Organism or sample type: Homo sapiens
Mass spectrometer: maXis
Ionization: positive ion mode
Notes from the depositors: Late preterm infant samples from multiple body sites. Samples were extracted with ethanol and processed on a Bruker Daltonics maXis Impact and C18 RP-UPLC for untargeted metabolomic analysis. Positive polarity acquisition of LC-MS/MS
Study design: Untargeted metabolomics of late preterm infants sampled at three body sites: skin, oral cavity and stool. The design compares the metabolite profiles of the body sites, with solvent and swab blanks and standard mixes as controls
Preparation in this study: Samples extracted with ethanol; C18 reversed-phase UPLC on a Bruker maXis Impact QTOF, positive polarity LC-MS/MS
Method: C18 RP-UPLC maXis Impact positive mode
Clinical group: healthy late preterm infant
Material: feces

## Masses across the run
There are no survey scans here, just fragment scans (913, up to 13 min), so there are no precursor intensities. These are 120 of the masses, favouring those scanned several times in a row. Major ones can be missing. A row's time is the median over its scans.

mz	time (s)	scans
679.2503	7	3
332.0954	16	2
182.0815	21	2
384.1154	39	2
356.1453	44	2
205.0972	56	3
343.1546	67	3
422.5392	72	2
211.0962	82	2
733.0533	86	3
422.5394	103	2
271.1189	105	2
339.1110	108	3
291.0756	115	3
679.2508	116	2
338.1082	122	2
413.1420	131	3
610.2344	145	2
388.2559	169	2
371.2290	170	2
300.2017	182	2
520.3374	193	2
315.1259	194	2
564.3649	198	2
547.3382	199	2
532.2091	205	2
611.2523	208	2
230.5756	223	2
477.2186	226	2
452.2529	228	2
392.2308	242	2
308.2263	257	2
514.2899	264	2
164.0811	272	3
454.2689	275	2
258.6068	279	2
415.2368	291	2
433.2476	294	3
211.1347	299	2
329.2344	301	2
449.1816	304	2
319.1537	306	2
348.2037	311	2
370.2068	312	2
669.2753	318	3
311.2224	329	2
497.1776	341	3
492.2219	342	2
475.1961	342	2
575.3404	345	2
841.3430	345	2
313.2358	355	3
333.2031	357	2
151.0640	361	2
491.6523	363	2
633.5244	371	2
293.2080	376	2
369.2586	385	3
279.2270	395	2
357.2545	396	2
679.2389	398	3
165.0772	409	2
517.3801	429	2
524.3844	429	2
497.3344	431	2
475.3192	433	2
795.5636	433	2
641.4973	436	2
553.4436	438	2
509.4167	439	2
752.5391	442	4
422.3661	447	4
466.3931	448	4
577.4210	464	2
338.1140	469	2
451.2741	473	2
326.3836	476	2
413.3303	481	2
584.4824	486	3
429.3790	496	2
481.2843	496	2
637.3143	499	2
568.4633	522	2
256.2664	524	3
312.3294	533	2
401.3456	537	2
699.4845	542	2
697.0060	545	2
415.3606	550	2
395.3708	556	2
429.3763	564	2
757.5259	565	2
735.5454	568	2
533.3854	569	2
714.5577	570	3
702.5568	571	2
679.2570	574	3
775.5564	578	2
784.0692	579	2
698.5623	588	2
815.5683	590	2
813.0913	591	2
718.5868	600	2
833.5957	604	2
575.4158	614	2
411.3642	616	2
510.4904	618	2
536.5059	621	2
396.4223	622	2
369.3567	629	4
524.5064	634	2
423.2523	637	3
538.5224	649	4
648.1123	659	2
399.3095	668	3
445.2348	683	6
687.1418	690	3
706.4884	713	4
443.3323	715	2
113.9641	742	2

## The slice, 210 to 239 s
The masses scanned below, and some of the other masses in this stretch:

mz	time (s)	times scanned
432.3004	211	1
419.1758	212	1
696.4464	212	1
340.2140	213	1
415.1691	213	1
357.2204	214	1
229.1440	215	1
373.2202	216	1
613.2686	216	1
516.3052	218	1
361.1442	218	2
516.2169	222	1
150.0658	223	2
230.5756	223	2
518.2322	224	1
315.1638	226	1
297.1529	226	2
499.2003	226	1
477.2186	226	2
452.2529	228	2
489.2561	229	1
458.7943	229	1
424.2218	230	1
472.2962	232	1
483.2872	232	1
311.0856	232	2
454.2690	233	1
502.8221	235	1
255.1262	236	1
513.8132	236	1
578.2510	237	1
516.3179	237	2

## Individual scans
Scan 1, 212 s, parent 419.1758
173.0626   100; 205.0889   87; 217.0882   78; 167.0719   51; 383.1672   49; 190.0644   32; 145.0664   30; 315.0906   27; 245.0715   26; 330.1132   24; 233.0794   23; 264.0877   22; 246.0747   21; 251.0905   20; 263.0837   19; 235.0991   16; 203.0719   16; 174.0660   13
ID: Tentative composition C22H27O8+. The call may need more than this one scan. Confidence 0.59.
Peak assignments:
  145.0664: C10H9O+
  167.0719: C9H11O3+
  173.0626: C11H9O2+
  203.0719: C12H11O3+
  205.0889: C12H13O3+
  217.0882: C13H13O3+
  233.0794: C13H13O4+ loss of C9H14O4
  235.0991: C13H15O4+ loss of C9H12O4
  251.0905: C13H15O5+ loss of C9H12O3
  315.0906: C17H15O6+ loss of C5H12O2

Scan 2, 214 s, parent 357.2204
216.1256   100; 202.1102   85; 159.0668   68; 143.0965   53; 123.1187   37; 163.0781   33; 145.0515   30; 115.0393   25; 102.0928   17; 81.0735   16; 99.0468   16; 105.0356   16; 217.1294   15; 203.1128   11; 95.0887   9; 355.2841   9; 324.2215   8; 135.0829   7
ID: Probably not a sample metabolite as such: magnesium adduct ion, MgC17H34N2O2Cl+. Confidence 0.51.

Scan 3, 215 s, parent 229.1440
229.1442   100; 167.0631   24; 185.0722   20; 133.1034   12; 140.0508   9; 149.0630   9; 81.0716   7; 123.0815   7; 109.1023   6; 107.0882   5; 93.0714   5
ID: Tentative composition C12H21O4+. This scan alone may not settle the call.

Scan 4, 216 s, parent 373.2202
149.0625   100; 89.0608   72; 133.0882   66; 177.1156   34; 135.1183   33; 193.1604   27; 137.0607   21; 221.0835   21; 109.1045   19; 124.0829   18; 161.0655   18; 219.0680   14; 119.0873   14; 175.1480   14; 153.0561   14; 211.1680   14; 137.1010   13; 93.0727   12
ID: C19H33O7+; most likely C19H32O7 as [M+H]+. No structure assigned. This scan alone may not settle the call. Confidence 0.79.
Peak assignments:
  89.0608: C4H9O2+
  119.0873: C9H11+
  133.0882: C6H13O3+
  135.1183: C10H15+
  137.0607: C8H9O2+
  153.0561: C8H9O3+
  175.1480: C13H19+ loss of C6H14O7
  193.1604: C13H21O+ loss of C6H12O6
  211.1680: C13H23O2+ loss of C6H10O5

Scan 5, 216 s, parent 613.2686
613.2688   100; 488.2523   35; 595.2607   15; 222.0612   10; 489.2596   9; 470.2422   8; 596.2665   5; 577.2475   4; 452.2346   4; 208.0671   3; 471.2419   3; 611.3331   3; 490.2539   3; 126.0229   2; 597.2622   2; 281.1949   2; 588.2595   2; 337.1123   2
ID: Neutral losses: H2O to 595.2607, 2 H2O to 577.2475. Candidate ion formulas, none certain: C36H38FN2O6+ 0.78; C34H37N4O7+ 0.13. If right, neutral C36H37FN2O6, [M+H]+.

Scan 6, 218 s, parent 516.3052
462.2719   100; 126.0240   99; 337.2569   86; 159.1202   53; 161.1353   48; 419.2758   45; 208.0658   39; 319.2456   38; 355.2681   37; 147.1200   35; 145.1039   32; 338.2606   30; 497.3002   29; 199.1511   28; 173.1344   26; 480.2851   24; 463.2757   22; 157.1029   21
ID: Likely taurohyocholic acid, CC(CCC(=O)NCCS(=O)(=O)O)C1CCC2C3C(O)C(O)C4CC(O)CCC4(C)C3CCC12C (C26H45NO7S, [M+H]+). Confidence 0.70.
Possible structures for C26H45NO7S [M+H]+ (probability):
  taurohyocholic acid, CC(CCC(=O)NCCS(=O)(=O)O)C1CCC2C3C(O)C(O)C4CC(O)CCC4(C)C3CCC12C, p=0.70
  none of these, p=0.30
Peak assignments:
  126.0240: C2H8NO3S+
  145.1039: C8H17S+
  147.1200: C8H19S+
  157.1029: C12H13+
  159.1202: C9H19S+
  161.1353: C9H21S+
  173.1344: C13H17+
  208.0658: C7H14NO4S+ (piece *C(C)CCC(=O)NCCS(=O)(=O)O)
  462.2719: C26H40NO4S+ loss of 3 H2O
  480.2851: C26H42NO5S+ loss of 2 H2O

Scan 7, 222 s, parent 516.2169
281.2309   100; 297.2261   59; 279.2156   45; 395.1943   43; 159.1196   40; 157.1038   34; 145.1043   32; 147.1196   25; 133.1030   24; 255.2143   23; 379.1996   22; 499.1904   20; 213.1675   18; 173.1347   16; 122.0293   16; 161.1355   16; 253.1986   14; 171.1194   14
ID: Tentative composition C24H38NO7S2+. This scan alone may not settle the call. Confidence 0.63.
Peak assignments:
  122.0293: C3H8NO2S+
  133.1030: C10H13+
  145.1043: C8H17S+
  147.1196: C8H19S+
  159.1196: C9H19S+
  161.1355: C9H21S+
  213.1675: C13H25S+
  499.1904: C24H35O7S2+ loss of NH3

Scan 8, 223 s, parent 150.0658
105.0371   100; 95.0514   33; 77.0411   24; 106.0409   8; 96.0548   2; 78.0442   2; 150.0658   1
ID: Tentative composition C7H8N3O+. This scan alone may not settle the call. Some main peaks are unassigned, so the spectrum may be mixed.

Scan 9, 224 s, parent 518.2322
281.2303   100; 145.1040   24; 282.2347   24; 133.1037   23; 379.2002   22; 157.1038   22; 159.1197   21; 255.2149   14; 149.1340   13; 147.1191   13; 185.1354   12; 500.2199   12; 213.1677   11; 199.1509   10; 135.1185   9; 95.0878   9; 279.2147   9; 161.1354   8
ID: Neutral losses: H2O to 500.2199. Low-mass fragments fit 149.1340 C11H17+, 135.1185 C10H15+, 95.0878 C7H11+.

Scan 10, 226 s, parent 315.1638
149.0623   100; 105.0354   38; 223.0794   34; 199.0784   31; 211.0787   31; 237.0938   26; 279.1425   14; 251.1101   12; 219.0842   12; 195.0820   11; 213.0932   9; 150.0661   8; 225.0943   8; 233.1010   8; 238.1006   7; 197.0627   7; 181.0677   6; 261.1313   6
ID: C19H23O4+; most likely C19H22O4 as [M+H]+. No structure assigned. This scan alone may not settle the call. Confidence 0.75.
Possible structures for C19H22O4 [M+H]+ (probability):
  Oc1ccc2cc1-c1cc(ccc1O)CCC(O)CC(O)CC2, p=0.28
  none of these, p=0.72
Peak assignments:
  105.0354: C7H5O+
  149.0623: C9H9O2+ loss of C10H14O2
  181.0677: C13H9O+ loss of C6H14O3
  195.0820: C14H11O+ loss of C5H12O3
  197.0627: C13H9O2+ loss of C6H14O2
  199.0784: C13H11O2+ loss of C6H12O2
  211.0787: C14H11O2+ loss of C5H12O2
  213.0932: C14H13O2+ loss of C5H10O2
  225.0943: C15H13O2+ loss of C4H10O2
  237.0938: C16H13O2+
  251.1101: C17H15O2+
  261.1313: C19H17O+ loss of 3 H2O
  279.1425: C19H19O2+ loss of 2 H2O

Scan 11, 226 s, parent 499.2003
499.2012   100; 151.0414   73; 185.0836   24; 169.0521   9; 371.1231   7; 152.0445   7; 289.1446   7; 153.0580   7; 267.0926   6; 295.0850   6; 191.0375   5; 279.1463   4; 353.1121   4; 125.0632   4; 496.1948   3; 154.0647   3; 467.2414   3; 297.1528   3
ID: C25H32NaO9+; most likely C25H32O9 as [M+Na]+. No structure assigned. This ion alone may not settle the call. Confidence 0.75.
Peak assignments:
  151.0414: C8H7O3+
  169.0521: C8H9O4+
  185.0836: C9H13O4+
  279.1463: C12H23O7+
  295.0850: C14H15O7+

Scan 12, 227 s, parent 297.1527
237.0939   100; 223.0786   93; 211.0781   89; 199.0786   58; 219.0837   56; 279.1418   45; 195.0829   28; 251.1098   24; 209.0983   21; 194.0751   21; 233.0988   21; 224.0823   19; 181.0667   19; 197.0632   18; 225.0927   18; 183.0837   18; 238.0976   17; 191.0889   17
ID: Appears at about the same time as scan 10, and the two masses fit one molecule, C19H22O4, as [M+H]+ there and [M+H-H2O]+ here. From this scan alone: Likely metal adduct ion. Confidence 0.77.

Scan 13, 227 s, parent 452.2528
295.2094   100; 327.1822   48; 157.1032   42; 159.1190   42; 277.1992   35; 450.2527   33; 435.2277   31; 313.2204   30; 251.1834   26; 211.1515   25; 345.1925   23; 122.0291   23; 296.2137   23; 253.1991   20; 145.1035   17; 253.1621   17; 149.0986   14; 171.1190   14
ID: C24H38NO5S+; most likely C24H37NO5S as [M+H]+. No structure assigned. Confidence 0.73.
Peak assignments:
  122.0291: C3H8NO2S+
  157.1032: C12H13+
  159.1190: C12H15+
  171.1190: C13H15+
  327.1822: C21H27OS+
  345.1925: C21H29O2S+ loss of C3H9NO3

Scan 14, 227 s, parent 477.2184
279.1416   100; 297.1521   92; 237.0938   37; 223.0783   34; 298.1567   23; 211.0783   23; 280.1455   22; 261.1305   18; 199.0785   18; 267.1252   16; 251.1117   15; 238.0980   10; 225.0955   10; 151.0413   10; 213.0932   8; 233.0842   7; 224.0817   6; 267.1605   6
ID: Appears at about the same time as scan 11, and together they fit one molecule, C25H32O9, as [M+Na]+ there and [M+H]+ here. So this ion is probably C25H33O9+.
Peak assignments:
  151.0413: C8H7O3+
  199.0785: C13H11O2+
  211.0783: C14H11O2+
  213.0932: C14H13O2+
  223.0783: C15H11O2+
  225.0955: C8H17O7+
  233.0842: C13H13O4+
  237.0938: C16H13O2+
  251.1117: C10H19O7+
  261.1305: C19H17O+
  267.1252: C14H19O5+
  267.1605: C15H23O4+
  279.1416: C19H19O2+ loss of C6H14O7
  297.1521: C19H21O3+ loss of C6H12O6

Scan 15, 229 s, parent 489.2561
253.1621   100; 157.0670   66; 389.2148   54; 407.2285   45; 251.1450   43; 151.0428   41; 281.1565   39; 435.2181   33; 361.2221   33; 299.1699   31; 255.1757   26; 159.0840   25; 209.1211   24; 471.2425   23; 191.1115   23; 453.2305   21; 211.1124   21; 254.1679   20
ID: Neutral losses: H2O to 471.2425. Candidate ion formulas, none certain: C24H41O8S+ 0.21.

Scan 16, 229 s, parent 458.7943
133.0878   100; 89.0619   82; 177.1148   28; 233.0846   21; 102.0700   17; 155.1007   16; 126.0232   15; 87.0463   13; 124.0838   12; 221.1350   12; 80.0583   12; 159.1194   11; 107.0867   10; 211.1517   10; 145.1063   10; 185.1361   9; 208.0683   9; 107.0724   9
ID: Low-mass fragments fit 107.0867 C8H11+, 89.0619 C4H9O2+, 87.0463 C4H7O2+. Often a marker: 89.0619 (polyethylene glycol unit); isomers are possible.

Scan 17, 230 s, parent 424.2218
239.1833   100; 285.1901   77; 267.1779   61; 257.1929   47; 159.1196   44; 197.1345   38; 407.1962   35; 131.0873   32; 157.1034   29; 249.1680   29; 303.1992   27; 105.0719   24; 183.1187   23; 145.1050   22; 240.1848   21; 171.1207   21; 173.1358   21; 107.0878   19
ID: Tentative composition C22H34NO5S+. Confidence 0.79.
Peak assignments:
  107.0878: C8H11+
  131.0873: C10H11+
  145.1050: C8H17S+
  157.1034: C12H13+
  159.1196: C9H19S+
  171.1207: C10H19S+
  173.1358: C10H21S+
  183.1187: C14H15+
  285.1901: C16H29O2S+ loss of C6H5NO3

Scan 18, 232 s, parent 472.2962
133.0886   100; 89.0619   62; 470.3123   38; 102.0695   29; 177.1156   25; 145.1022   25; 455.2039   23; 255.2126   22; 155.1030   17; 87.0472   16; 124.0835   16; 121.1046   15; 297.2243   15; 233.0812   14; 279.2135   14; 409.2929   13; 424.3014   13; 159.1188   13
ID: Tentative composition C24H42NO8+. This scan alone may not settle the call. Confidence 0.75.
Peak assignments:
  89.0619: C4H9O2+
  145.1022: C11H13+
  159.1188: C12H15+
  233.0812: C13H13O4+
  255.2126: C19H27+
  279.2135: C21H27+
  297.2243: C21H29O+

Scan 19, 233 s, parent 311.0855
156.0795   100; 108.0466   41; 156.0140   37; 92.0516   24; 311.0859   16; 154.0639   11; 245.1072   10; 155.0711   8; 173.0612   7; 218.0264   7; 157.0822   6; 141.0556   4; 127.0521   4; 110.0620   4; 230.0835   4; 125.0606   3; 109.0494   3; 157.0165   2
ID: [M+H]+ of C12H14N4O4S; best candidate, uncertain: Sulfadimethoxine, COc1cc(NS(=O)(=O)c2ccc(N)cc2)nc(OC)n1. This scan alone may not settle the call. Confidence 0.63.
Possible structures for C12H14N4O4S [M+H]+ (probability):
  Sulfadimethoxine, COc1cc(NS(=O)(=O)c2ccc(N)cc2)nc(OC)n1, p=0.63
  sulphamoprine, COc1cc(OC)nc(NS(=O)(=O)c2ccc(N)cc2)n1, p=0.07
  Sulfadoxine, COc1ncnc(NS(=O)(=O)c2ccc(N)cc2)c1OC, p=0.04
  none of these, p=0.26
Peak assignments:
  141.0556: C7H9O3+ loss of C5H6N4OS
  155.0711: C8H11O3+ loss of C4H4N4OS
  156.0140: C6H6NO2S+ loss of C6H9N3O2
  245.1072: C12H13N4O2+ loss of H2O2S
  311.0859: precursor

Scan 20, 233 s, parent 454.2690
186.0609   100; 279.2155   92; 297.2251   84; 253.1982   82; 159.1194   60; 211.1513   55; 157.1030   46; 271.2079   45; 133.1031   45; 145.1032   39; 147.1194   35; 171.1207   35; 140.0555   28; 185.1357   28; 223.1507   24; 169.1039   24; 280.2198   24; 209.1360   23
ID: Tentative composition C24H40NO5S+. This scan alone may not settle the call. Confidence 0.70.
Peak assignments:
  133.1031: C10H13+
  145.1032: C11H13+
  157.1030: C12H13+
  171.1207: C10H19S+
  185.1357: C11H21S+
  186.0609: C8H12NO2S+

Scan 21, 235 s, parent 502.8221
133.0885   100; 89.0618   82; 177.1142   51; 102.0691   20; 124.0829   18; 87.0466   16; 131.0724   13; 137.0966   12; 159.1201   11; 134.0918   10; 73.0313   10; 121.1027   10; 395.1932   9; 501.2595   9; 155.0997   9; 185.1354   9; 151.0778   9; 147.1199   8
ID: Low-mass fragments fit 121.1027 C9H13+, 89.0618 C4H9O2+. Often a marker: 89.0618 (polyethylene glycol unit); isomers are possible.

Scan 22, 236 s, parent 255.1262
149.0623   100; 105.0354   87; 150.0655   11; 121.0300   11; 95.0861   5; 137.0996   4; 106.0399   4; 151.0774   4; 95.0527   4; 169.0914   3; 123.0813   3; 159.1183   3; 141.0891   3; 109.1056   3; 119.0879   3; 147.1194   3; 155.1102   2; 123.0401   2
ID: Likely 2-[2-(2-hydroxyethoxy)ethoxy]ethyl benzoate, O=C(OCCOCCOCCO)c1ccccc1 (C13H18O5, [M+H]+). Confidence 0.78.
Possible structures for C13H18O5 [M+H]+ (probability):
  2-[2-(2-hydroxyethoxy)ethoxy]ethyl benzoate, O=C(OCCOCCOCCO)c1ccccc1, p=0.78
  none of these, p=0.22
Peak assignments:
  95.0861: C7H11+ loss of C6H8O5
  105.0354: C7H5O+ benzoyl
  121.0300: C7H5O2+ (piece *OC(=O)c1ccccc1)
  149.0623: C9H9O2+ (piece *CCOC(=O)c1ccccc1)

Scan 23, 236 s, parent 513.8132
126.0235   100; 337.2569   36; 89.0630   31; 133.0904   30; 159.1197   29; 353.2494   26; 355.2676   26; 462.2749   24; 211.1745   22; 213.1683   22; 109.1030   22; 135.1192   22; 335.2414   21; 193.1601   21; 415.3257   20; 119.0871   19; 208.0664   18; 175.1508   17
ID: Low-mass fragments fit 135.1192 C10H15+, 109.1030 C8H13+.

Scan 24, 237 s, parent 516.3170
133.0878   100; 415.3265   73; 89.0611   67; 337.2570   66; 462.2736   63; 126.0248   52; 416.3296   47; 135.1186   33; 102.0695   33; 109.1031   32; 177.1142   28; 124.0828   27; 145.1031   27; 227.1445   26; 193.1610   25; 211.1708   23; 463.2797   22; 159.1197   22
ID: Tentative composition C26H46NO9+. This scan alone may not settle the call. Confidence 0.69.
Peak assignments:
  89.0611: C4H9O2+
  109.1031: C8H13+
  133.0878: C6H13O3+
  135.1186: C10H15+
  145.1031: C11H13+
  177.1142: C8H17O4+
  193.1610: C13H21O+
  211.1708: C13H23O2+
  227.1445: C16H19O+
  462.2736: C22H40NO9+ loss of C4H6

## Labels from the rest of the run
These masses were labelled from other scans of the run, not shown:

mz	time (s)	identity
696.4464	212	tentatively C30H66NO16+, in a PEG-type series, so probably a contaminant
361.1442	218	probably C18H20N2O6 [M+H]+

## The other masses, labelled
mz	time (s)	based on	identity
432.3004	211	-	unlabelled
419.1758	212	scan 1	tentatively C22H27O8+
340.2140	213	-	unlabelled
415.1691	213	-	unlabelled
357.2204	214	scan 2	probably a magnesium adduct ion
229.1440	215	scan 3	tentatively C12H21O4+
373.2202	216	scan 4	probably C19H32O7 [M+H]+
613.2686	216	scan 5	unlabelled
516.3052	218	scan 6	likely taurohyocholic acid, C26H45NO7S [M+H]+
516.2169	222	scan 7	tentatively C24H38NO7S2+
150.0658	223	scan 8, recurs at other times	tentatively C7H8N3O+ (the spectrum may be mixed) (perhaps background, or a peak's tail)
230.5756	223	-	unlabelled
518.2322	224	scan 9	unlabelled
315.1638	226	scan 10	probably C19H22O4 [M+H]+
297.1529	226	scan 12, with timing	probably [M+H-H2O]+ of the molecule that gives 315.1638 (C19H22O4)
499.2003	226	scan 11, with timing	probably [M+Na]+ of the molecule that gives 477.2186 (C25H32O9)
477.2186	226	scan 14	probably C25H32O9 [M+H]+
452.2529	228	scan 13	probably C24H37NO5S [M+H]+
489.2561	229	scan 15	unlabelled
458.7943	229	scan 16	unlabelled
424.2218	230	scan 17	tentatively C22H34NO5S+
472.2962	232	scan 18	tentatively C24H42NO8+
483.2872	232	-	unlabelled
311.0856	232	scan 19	tentatively Sulfadimethoxine, C12H14N4O4S [M+H]+, often an added standard
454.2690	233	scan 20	tentatively C24H40NO5S+
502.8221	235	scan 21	unlabelled
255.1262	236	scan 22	likely 2-[2-(2-hydroxyethoxy)ethoxy]ethyl benzoate, C13H18O5 [M+H]+, usually a lab contaminant
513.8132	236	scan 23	unlabelled
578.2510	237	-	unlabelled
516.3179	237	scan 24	tentatively C26H46NO9+

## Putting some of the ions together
- At 226 s, 2 masses probably come from one molecule, C19H22O4: 315.1638 [M+H]+ and 297.1529 [M+H-H2O]+.
- At 226 s, 2 masses probably come from one molecule, C25H32O9: 477.2186 [M+H]+ and 499.2003 [M+Na]+.